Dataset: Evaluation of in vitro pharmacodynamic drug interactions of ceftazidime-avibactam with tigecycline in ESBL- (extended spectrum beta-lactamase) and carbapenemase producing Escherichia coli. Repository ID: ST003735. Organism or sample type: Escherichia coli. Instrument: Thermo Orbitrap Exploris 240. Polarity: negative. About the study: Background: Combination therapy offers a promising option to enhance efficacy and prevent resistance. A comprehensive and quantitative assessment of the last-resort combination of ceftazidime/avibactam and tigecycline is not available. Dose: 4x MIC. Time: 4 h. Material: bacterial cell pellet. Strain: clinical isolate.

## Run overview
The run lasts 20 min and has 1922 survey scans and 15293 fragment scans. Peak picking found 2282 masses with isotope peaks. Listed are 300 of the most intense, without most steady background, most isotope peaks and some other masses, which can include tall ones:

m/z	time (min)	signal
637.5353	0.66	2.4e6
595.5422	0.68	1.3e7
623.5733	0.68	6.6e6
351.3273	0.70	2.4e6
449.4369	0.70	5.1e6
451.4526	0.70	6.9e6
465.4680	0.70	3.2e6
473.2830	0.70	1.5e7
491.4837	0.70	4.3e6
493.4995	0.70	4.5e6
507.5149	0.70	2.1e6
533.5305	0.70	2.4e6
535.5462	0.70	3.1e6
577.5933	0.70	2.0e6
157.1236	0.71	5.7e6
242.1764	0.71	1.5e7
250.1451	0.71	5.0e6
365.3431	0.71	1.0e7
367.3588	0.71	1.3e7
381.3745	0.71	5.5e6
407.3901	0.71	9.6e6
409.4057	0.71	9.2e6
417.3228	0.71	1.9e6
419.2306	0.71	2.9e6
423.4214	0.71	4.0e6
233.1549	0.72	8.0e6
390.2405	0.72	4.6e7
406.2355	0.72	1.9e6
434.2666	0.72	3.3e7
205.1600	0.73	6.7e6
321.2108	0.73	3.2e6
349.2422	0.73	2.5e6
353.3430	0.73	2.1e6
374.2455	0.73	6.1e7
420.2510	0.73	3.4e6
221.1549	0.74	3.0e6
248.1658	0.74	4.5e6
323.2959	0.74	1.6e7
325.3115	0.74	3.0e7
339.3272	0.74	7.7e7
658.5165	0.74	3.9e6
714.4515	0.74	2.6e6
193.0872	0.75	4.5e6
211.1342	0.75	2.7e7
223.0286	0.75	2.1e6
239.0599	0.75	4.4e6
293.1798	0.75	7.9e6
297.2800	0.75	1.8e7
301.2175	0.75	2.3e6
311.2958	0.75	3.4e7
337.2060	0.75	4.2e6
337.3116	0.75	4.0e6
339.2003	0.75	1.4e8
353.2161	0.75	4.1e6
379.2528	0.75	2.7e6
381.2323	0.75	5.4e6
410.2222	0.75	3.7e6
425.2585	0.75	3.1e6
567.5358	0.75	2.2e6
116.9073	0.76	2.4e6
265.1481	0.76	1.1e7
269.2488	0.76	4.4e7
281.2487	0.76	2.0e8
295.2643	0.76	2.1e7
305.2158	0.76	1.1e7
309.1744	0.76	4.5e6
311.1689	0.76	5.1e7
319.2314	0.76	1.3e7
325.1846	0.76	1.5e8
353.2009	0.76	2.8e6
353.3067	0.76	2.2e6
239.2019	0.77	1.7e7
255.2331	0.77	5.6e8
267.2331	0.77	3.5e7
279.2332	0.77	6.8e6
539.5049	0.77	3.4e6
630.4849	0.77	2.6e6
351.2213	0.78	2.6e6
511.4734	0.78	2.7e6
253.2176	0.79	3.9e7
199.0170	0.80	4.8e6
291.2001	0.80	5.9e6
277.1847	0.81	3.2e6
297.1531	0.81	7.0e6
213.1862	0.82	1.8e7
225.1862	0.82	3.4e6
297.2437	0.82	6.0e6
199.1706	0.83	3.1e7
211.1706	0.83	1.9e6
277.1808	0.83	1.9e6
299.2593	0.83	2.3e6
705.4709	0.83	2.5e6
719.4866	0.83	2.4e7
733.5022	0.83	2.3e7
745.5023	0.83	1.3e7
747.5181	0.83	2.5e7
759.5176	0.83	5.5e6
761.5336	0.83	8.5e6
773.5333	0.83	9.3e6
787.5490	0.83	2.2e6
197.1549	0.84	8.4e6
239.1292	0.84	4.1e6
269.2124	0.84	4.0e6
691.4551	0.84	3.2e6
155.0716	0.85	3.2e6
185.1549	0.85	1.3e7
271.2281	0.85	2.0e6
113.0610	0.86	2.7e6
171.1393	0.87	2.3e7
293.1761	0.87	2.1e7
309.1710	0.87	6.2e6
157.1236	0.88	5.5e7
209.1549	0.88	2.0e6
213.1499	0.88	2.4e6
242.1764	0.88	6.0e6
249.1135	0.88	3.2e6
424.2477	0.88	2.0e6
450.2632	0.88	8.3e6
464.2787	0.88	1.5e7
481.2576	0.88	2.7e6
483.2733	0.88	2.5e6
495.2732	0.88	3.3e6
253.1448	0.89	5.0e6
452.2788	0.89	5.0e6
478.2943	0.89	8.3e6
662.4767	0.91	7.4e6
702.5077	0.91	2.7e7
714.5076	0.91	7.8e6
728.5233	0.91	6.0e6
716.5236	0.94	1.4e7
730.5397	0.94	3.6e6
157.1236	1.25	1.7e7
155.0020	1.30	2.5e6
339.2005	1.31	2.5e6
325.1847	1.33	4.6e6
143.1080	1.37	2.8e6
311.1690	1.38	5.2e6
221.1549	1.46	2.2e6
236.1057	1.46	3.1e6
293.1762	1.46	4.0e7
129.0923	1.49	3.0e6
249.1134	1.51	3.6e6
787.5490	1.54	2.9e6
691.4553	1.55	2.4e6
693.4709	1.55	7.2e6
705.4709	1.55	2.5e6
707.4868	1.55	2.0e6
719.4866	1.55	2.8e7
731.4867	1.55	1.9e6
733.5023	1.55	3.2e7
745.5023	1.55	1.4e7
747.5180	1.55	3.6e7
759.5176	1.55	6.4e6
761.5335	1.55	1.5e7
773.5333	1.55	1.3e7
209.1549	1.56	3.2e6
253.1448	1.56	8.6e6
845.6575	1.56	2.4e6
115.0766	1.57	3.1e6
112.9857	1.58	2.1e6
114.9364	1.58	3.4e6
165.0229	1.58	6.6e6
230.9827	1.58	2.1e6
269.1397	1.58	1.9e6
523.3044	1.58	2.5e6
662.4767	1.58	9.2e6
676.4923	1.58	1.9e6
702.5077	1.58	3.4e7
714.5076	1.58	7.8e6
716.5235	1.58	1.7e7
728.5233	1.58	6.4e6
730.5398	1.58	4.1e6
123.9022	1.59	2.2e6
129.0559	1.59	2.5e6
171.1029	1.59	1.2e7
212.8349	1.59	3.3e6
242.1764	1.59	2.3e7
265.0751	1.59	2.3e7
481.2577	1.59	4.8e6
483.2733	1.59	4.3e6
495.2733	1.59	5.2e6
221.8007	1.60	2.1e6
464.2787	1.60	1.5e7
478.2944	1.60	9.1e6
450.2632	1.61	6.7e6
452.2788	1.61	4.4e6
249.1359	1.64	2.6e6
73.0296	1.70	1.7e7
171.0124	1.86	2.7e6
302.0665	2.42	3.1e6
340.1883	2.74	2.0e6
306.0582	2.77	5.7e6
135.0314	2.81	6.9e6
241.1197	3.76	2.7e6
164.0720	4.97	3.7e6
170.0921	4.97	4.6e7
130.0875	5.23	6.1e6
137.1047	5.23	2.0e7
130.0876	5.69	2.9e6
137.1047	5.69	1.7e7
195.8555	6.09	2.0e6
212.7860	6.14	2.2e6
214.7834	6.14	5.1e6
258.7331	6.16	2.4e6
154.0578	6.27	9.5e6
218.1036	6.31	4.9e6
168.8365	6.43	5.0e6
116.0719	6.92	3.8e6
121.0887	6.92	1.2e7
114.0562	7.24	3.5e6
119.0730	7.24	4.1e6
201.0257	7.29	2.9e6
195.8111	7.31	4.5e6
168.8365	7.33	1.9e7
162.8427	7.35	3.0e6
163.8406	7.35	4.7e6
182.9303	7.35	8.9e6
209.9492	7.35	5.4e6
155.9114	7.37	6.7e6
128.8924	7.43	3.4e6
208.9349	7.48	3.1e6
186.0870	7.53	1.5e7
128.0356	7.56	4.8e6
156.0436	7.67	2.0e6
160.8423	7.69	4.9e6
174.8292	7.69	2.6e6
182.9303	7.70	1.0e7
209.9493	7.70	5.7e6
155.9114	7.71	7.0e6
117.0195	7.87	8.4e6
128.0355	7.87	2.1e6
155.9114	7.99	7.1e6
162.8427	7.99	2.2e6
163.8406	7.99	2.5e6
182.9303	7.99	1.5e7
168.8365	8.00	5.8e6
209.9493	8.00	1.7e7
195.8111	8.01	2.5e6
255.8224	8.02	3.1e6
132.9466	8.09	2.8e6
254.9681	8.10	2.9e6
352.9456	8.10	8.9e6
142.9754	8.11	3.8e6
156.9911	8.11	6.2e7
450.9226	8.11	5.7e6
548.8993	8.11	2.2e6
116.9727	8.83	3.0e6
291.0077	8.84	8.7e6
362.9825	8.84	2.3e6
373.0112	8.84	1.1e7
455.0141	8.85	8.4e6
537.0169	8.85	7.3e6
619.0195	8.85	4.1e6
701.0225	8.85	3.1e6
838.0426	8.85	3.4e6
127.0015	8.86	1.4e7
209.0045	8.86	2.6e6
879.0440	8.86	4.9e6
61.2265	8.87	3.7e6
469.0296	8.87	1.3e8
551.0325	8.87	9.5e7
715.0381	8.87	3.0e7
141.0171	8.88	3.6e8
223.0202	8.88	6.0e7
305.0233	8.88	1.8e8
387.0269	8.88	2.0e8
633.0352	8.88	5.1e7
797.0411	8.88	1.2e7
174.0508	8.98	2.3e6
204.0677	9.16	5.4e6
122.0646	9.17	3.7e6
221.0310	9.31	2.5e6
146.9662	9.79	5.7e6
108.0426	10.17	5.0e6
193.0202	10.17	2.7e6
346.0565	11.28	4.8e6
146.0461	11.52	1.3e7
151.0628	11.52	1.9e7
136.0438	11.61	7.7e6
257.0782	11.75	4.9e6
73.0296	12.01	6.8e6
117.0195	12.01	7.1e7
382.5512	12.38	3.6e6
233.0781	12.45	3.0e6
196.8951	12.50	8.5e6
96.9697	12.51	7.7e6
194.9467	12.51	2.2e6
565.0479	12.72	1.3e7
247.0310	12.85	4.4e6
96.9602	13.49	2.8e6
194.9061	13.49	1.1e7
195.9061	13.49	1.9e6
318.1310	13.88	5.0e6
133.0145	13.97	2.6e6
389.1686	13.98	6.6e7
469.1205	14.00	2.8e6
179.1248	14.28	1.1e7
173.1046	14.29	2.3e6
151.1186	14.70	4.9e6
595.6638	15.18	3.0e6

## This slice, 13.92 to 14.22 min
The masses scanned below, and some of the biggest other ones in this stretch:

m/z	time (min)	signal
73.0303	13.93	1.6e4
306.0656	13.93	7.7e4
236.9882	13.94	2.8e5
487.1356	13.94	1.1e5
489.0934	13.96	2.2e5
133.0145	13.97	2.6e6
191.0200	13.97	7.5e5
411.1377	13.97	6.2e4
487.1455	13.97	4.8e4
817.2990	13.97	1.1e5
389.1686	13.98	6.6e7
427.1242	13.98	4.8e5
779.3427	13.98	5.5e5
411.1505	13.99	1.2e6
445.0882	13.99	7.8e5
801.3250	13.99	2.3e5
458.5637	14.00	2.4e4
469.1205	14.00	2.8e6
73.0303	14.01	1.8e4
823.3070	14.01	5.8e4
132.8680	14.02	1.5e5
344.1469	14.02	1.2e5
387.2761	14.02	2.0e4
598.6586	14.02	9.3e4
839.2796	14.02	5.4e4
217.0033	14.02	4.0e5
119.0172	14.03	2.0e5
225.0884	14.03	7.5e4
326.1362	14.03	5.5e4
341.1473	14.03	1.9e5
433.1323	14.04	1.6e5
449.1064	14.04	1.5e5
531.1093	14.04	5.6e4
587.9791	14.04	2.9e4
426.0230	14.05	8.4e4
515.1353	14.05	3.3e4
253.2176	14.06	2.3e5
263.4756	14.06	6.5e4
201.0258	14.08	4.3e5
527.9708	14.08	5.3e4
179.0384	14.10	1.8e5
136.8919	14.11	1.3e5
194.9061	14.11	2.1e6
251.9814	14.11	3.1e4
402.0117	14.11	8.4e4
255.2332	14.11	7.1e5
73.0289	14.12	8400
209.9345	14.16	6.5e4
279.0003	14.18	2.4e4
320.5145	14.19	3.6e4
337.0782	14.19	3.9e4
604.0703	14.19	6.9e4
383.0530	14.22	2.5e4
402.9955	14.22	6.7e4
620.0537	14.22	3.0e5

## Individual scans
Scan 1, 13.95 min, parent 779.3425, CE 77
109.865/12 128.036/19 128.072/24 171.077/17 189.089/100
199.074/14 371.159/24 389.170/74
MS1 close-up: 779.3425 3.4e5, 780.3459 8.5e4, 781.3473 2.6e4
Tentative composition C30H51N8O16-. Confidence 0.81.
Peaks: 389.170 = C16H21N8O4-; 199.074 = C9H7N6-; 189.089 = C7H13N2O4-; 171.077 = C7H11N2O3-; 128.072 = C6H10NO2-; 128.036 = C5H6NO3-

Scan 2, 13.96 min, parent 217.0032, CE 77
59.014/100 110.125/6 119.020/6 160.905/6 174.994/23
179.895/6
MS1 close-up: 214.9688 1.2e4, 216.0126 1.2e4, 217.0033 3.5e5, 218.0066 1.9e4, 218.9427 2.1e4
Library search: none. Ranked ion formulas (unconfirmed): C4H11O6P2- 0.15. Losses from the precursor: C2H2O to 174.994.

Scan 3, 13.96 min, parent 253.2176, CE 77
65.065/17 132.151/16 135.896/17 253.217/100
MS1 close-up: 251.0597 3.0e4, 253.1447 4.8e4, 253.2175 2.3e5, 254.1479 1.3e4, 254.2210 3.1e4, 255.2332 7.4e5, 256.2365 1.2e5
Ion formula C16H29O2-; adduct and structure open.

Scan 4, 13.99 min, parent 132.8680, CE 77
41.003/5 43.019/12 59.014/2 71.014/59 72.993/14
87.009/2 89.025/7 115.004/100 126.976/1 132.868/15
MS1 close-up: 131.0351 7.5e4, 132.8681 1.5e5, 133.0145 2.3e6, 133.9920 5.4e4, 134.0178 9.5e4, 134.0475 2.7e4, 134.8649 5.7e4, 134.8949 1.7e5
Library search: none. Formula: undetermined. The spectrum may be mixed.

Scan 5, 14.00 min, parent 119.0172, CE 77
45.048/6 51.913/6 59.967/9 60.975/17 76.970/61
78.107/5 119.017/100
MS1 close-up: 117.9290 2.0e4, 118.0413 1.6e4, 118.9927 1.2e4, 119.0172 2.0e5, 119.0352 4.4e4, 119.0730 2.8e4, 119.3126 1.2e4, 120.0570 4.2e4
Tentative composition C4H7O2S-. Confidence 0.51. Likely class: Sulfonyls.
Peaks: 119.017 = C4H7O2S- (precursor); 76.970 = CHO2S- (C3H6 lost); 60.975 = CHOS- (C3H6O lost)

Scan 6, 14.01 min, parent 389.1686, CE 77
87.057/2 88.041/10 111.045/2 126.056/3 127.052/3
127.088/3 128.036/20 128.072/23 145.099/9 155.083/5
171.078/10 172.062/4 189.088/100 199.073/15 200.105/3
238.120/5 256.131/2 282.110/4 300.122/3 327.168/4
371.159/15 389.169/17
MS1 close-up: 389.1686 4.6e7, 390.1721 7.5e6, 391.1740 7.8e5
[M-H]- of C15H26N4O8; probably alanyl-gamma-glutamyl-meso-diaminopimelic acid, CC(N)C(=O)NC(CCC(=O)NC(CCCC(N)C(=O)O)C(=O)O)C(=O)O or a near isomer. Confidence 0.74.
Peaks: 389.169 = C15H25N4O8- (precursor); 371.159 = C15H23N4O7- (H2O lost); 282.110 = C12H16N3O5-; 238.120 = C11H16N3O3-; 199.073 = C8H11N2O4-; 189.088 = C7H13N2O4-; 172.062 = C7H10NO4-; 171.078 = C7H11N2O3-; 155.083 = C7H11N2O2-; 145.099 = C6H13N2O2-; 128.072 = C6H10NO2-; 128.036 = C5H6NO3-; 88.041 = C3H6NO2-

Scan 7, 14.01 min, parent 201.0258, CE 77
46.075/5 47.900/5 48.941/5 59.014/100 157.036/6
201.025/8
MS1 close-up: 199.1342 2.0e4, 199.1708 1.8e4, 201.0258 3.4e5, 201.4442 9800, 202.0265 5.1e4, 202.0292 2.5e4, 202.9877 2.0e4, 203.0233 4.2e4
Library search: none. Ranked ion formulas (unconfirmed): C5H13O4S2- 0.11.

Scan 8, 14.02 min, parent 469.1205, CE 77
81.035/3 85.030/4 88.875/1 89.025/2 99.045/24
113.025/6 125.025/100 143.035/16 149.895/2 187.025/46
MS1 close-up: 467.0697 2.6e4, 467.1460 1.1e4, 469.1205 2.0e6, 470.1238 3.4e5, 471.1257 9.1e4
Tentative composition C17H25O15-. Confidence 0.81. Likely class: Organooxygen compounds.
Peaks: 187.025 = C7H7O6-; 143.035 = C6H7O4-; 125.025 = C6H5O3-; 113.025 = C5H5O3-; 99.045 = C5H7O2-

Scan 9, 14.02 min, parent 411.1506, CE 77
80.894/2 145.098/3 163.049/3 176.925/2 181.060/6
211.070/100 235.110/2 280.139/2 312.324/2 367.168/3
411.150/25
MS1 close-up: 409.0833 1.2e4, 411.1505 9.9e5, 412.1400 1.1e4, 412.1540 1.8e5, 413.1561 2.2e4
Appears at about the same time as scan 6, and together they fit one molecule, C15H26N4O8, as [M-H]- there and [M+Na-2H]- here. [M+Na-2H]- of C15H26N4O8; probably alanyl-gamma-glutamyl-meso-diaminopimelic acid, CC(N)C(=O)NC(CCC(=O)NC(CCCC(N)C(=O)O)C(=O)O)C(=O)O or a near isomer. Another ion of the same compound would help confirm this. Confidence 0.70.
Peaks: 411.150 = C15H24N4NaO8- (precursor); 211.070 = C7H12N2NaO4-; 181.060 = C6H10N2NaO3-

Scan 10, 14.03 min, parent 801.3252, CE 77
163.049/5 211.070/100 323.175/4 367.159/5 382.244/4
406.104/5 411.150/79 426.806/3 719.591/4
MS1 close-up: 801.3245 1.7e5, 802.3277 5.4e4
Elutes with scan 6, and together they fit one molecule, C15H26N4O8, as [M-H]- there and [2M+Na-2H]- here. So this ion is probably C30H50N8NaO16-.

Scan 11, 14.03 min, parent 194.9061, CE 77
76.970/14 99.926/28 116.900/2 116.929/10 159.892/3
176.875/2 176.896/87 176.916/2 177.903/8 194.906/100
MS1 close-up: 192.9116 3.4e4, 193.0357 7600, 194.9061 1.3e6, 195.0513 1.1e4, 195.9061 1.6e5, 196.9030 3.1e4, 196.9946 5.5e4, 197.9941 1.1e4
Likely inorganic or metal-containing ion. Confidence 0.80.

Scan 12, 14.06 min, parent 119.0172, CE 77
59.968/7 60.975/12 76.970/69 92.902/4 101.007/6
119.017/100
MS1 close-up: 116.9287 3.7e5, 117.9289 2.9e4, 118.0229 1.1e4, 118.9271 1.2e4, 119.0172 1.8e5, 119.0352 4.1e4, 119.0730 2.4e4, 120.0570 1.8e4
Tentative composition C4H7O2S-. Confidence 0.51. Likely class: Sulfonyls.
Peaks: 119.017 = C4H7O2S- (precursor); 101.007 = C4H5OS- (H2O lost); 76.970 = CHO2S- (C3H6 lost); 60.975 = CHOS- (C3H6O lost)

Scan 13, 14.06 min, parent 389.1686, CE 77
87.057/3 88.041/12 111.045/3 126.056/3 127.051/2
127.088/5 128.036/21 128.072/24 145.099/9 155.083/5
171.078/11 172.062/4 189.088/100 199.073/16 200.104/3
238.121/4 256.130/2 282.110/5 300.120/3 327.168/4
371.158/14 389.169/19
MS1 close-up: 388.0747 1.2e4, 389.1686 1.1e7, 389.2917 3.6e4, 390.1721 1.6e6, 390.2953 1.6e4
[M-H]- of C15H26N4O8; probably alanyl-gamma-glutamyl-meso-diaminopimelic acid, CC(N)C(=O)NC(CCC(=O)NC(CCCC(N)C(=O)O)C(=O)O)C(=O)O or a near isomer. Confidence 0.74.
Peaks: 389.169 = C15H25N4O8- (precursor); 371.158 = C15H23N4O7- (H2O lost); 282.110 = C12H16N3O5-; 199.073 = C8H11N2O4-; 189.088 = C7H13N2O4-; 171.078 = C7H11N2O3-; 155.083 = C7H11N2O2-; 145.099 = C6H13N2O2-; 128.072 = C6H10NO2-; 128.036 = C5H6NO3-; 127.088 = C6H11N2O-; 88.041 = C3H6NO2-

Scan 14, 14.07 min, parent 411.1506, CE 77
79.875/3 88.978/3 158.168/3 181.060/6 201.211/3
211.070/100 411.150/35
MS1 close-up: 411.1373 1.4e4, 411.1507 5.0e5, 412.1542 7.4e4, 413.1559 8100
Elutes with scan 6, and the two masses fit one molecule, C15H26N4O8, as [M-H]- there and [M+Na-2H]- here. [M+Na-2H]- of C15H26N4O8; probably alanyl-gamma-glutamyl-meso-diaminopimelic acid, CC(N)C(=O)NC(CCC(=O)NC(CCCC(N)C(=O)O)C(=O)O)C(=O)O or a near isomer. Another ion of the same compound would help confirm this. Confidence 0.70.
Peaks: 411.150 = C15H24N4NaO8- (precursor); 211.070 = C7H12N2NaO4-; 181.060 = C6H10N2NaO3-

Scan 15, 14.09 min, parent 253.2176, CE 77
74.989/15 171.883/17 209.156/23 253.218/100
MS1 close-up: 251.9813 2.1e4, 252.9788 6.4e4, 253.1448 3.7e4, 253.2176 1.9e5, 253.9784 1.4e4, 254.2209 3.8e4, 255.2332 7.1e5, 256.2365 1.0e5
Ion formula C16H29O2-; adduct and structure open. A better scan would help confirm this.

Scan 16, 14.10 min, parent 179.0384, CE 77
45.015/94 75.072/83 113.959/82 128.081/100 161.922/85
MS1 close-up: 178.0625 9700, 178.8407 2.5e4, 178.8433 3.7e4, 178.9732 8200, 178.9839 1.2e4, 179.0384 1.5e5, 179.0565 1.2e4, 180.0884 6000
Tentative composition C6H11O4S-. A better scan would help confirm this. Much of the strong signal is not assigned to this ion.

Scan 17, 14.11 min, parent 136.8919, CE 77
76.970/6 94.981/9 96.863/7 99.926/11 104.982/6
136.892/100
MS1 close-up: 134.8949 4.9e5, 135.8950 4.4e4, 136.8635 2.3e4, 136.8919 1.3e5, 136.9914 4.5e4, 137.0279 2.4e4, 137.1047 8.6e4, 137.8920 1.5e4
Likely inorganic or metal-containing ion. Confidence 0.65. The spectrum may be mixed.

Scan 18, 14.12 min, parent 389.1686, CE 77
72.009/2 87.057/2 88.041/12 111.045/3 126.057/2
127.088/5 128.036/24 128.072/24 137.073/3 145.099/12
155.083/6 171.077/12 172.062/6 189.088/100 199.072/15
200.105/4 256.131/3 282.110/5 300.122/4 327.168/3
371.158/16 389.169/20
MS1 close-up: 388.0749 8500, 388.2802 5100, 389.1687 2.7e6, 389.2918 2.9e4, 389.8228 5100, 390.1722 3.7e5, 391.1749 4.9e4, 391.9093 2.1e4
[M-H]- of C15H26N4O8; probably alanyl-gamma-glutamyl-meso-diaminopimelic acid, CC(N)C(=O)NC(CCC(=O)NC(CCCC(N)C(=O)O)C(=O)O)C(=O)O or a near isomer. Confidence 0.74.
Peaks: 389.169 = C15H25N4O8- (precursor); 371.158 = C15H23N4O7- (H2O lost); 282.110 = C12H16N3O5-; 200.105 = C8H14N3O3-; 199.072 = C8H11N2O4-; 189.088 = C7H13N2O4-; 172.062 = C7H10NO4-; 171.077 = C7H11N2O3-; 155.083 = C7H11N2O2-; 145.099 = C6H13N2O2-; 128.072 = C6H10NO2-; 128.036 = C5H6NO3-; 127.088 = C6H11N2O-; 88.041 = C3H6NO2-

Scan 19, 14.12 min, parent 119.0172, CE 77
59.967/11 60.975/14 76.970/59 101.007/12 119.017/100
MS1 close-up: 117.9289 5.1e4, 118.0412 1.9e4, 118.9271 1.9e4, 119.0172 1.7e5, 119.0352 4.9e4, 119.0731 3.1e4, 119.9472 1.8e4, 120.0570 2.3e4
Tentative composition C4H7O2S-. Confidence 0.51. Likely class: Sulfonyls.
Peaks: 119.017 = C4H7O2S- (precursor); 101.007 = C4H5OS- (H2O lost); 76.970 = CHO2S- (C3H6 lost); 60.975 = CHOS- (C3H6O lost)

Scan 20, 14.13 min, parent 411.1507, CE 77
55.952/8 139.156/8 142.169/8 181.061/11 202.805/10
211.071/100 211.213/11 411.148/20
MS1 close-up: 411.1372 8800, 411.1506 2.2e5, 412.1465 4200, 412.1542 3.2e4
Appears at about the same time as scan 6, and together they fit one molecule, C15H26N4O8, as [M-H]- there and [M+Na-2H]- here. [M+Na-2H]- of C15H26N4O8; probably alanyl-gamma-glutamyl-meso-diaminopimelic acid, CC(N)C(=O)NC(CCC(=O)NC(CCCC(N)C(=O)O)C(=O)O)C(=O)O or a near isomer. Another ion of the same compound would help confirm this. Confidence 0.70.
Peaks: 411.148 = C15H24N4NaO8- (precursor); 211.071 = C7H12N2NaO4-; 181.061 = C6H10N2NaO3-

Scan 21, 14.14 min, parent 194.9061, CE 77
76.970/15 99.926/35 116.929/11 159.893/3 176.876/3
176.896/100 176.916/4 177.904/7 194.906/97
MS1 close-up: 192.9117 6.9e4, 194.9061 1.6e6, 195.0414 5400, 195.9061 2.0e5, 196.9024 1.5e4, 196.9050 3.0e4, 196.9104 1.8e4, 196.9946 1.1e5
Likely inorganic or metal-containing ion. Confidence 0.80.

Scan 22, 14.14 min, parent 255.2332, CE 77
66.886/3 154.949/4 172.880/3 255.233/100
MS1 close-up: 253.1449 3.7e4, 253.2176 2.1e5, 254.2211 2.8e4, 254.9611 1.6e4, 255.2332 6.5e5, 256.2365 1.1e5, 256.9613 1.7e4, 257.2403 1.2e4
Ion formula C16H31O2-; adduct and structure open.

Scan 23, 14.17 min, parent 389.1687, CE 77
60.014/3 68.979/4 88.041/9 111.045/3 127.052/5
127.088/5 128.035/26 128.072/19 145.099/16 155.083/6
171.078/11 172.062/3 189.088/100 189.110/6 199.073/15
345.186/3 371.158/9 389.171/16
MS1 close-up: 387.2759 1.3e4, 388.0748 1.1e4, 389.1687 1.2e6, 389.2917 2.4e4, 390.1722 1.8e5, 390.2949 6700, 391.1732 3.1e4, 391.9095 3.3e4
[M-H]- of C15H26N4O8; probably alanyl-gamma-glutamyl-meso-diaminopimelic acid, CC(N)C(=O)NC(CCC(=O)NC(CCCC(N)C(=O)O)C(=O)O)C(=O)O or a near isomer. Confidence 0.75.
Peaks: 389.171 = C15H25N4O8- (precursor); 371.158 = C15H23N4O7- (H2O lost); 199.073 = C8H11N2O4-; 189.088 = C7H13N2O4-; 171.078 = C7H11N2O3-; 155.083 = C7H11N2O2-; 145.099 = C6H13N2O2-; 128.072 = C6H10NO2-; 128.035 = C5H6NO3-; 127.088 = C6H11N2O-; 127.052 = C5H7N2O2-; 88.041 = C3H6NO2-

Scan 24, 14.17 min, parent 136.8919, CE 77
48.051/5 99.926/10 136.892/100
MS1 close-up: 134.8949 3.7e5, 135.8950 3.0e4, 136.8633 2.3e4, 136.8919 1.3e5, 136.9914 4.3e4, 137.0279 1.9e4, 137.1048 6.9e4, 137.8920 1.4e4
Likely inorganic or metal-containing ion. A better scan would help confirm this. Confidence 0.78. The spectrum may be mixed.

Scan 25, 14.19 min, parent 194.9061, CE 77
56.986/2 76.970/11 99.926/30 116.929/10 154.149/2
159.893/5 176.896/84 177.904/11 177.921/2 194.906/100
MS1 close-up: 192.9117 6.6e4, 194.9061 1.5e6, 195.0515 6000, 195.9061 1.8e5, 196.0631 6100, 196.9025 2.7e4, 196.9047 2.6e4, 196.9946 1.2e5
Likely inorganic or metal-containing ion. Confidence 0.80.

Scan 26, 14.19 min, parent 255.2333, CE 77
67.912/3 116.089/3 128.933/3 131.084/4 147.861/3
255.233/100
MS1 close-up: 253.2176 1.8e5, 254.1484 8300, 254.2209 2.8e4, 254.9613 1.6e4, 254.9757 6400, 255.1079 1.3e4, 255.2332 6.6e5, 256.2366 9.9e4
Tentative composition C16H31O2-.

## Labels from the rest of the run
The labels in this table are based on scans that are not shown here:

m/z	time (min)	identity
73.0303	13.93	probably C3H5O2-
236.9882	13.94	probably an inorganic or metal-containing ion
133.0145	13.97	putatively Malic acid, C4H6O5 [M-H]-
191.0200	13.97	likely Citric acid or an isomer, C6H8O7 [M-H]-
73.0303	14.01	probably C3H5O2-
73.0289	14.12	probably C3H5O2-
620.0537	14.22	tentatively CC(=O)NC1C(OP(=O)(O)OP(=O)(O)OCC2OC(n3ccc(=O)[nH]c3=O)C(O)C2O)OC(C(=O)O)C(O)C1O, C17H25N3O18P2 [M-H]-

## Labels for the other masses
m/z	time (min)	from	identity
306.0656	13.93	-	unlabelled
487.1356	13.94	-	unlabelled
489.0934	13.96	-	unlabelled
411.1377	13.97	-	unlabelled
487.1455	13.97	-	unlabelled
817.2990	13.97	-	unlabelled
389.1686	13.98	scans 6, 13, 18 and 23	likely alanyl-gamma-glutamyl-meso-diaminopimelic acid or an isomer, C15H26N4O8 [M-H]-
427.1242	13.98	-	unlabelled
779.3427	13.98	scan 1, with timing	probably [2M-H]- of the molecule that gives 389.1686 (C15H26N4O8)
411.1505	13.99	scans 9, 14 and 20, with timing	probably [M+Na-2H]- of the molecule that gives 389.1686 (C15H26N4O8)
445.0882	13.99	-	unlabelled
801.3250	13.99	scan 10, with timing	probably [2M+Na-2H]- of the molecule that gives 389.1686 (C15H26N4O8)
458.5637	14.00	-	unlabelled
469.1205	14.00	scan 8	tentatively C17H25O15-
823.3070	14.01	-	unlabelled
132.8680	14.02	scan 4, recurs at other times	unlabelled (perhaps background, or a peak's tail)
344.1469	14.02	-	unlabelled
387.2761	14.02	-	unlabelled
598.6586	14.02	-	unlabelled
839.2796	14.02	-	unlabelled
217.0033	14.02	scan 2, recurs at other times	unlabelled (perhaps background, or a peak's tail)
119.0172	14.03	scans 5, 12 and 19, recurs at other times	tentatively C4H7O2S- (perhaps background, or a peak's tail)
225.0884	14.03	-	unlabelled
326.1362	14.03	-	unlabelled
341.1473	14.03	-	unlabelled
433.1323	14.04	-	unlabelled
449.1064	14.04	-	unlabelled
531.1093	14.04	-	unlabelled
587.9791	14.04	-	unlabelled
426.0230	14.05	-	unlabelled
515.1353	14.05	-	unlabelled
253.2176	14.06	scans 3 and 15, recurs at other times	probably C16H29O2- (perhaps background, or a peak's tail)
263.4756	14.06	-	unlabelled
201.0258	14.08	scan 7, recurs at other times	unlabelled (perhaps background, or a peak's tail)
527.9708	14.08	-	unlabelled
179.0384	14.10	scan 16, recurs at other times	tentatively C6H11O4S- (the spectrum may be mixed) (perhaps background, or a peak's tail)
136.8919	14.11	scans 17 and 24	probably an inorganic or metal-containing ion
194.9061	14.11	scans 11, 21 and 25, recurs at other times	probably an inorganic or metal-containing ion (perhaps background, or a peak's tail)
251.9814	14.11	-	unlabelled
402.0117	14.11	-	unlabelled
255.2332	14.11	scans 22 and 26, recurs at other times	probably C16H31O2- (perhaps background, or a peak's tail)
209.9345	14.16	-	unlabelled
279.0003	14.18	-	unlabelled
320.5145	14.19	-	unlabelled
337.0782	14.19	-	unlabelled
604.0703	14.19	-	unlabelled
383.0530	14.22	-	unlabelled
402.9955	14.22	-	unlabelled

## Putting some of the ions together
- At 13.98 min, 4 masses probably come from one molecule, likely alanyl-gamma-glutamyl-meso-diaminopimelic acid or an isomer (C15H26N4O8): 389.1686 [M-H]-, 411.1505 [M+Na-2H]-, 779.3427 [2M-H]- and 801.3250 [2M+Na-2H]-.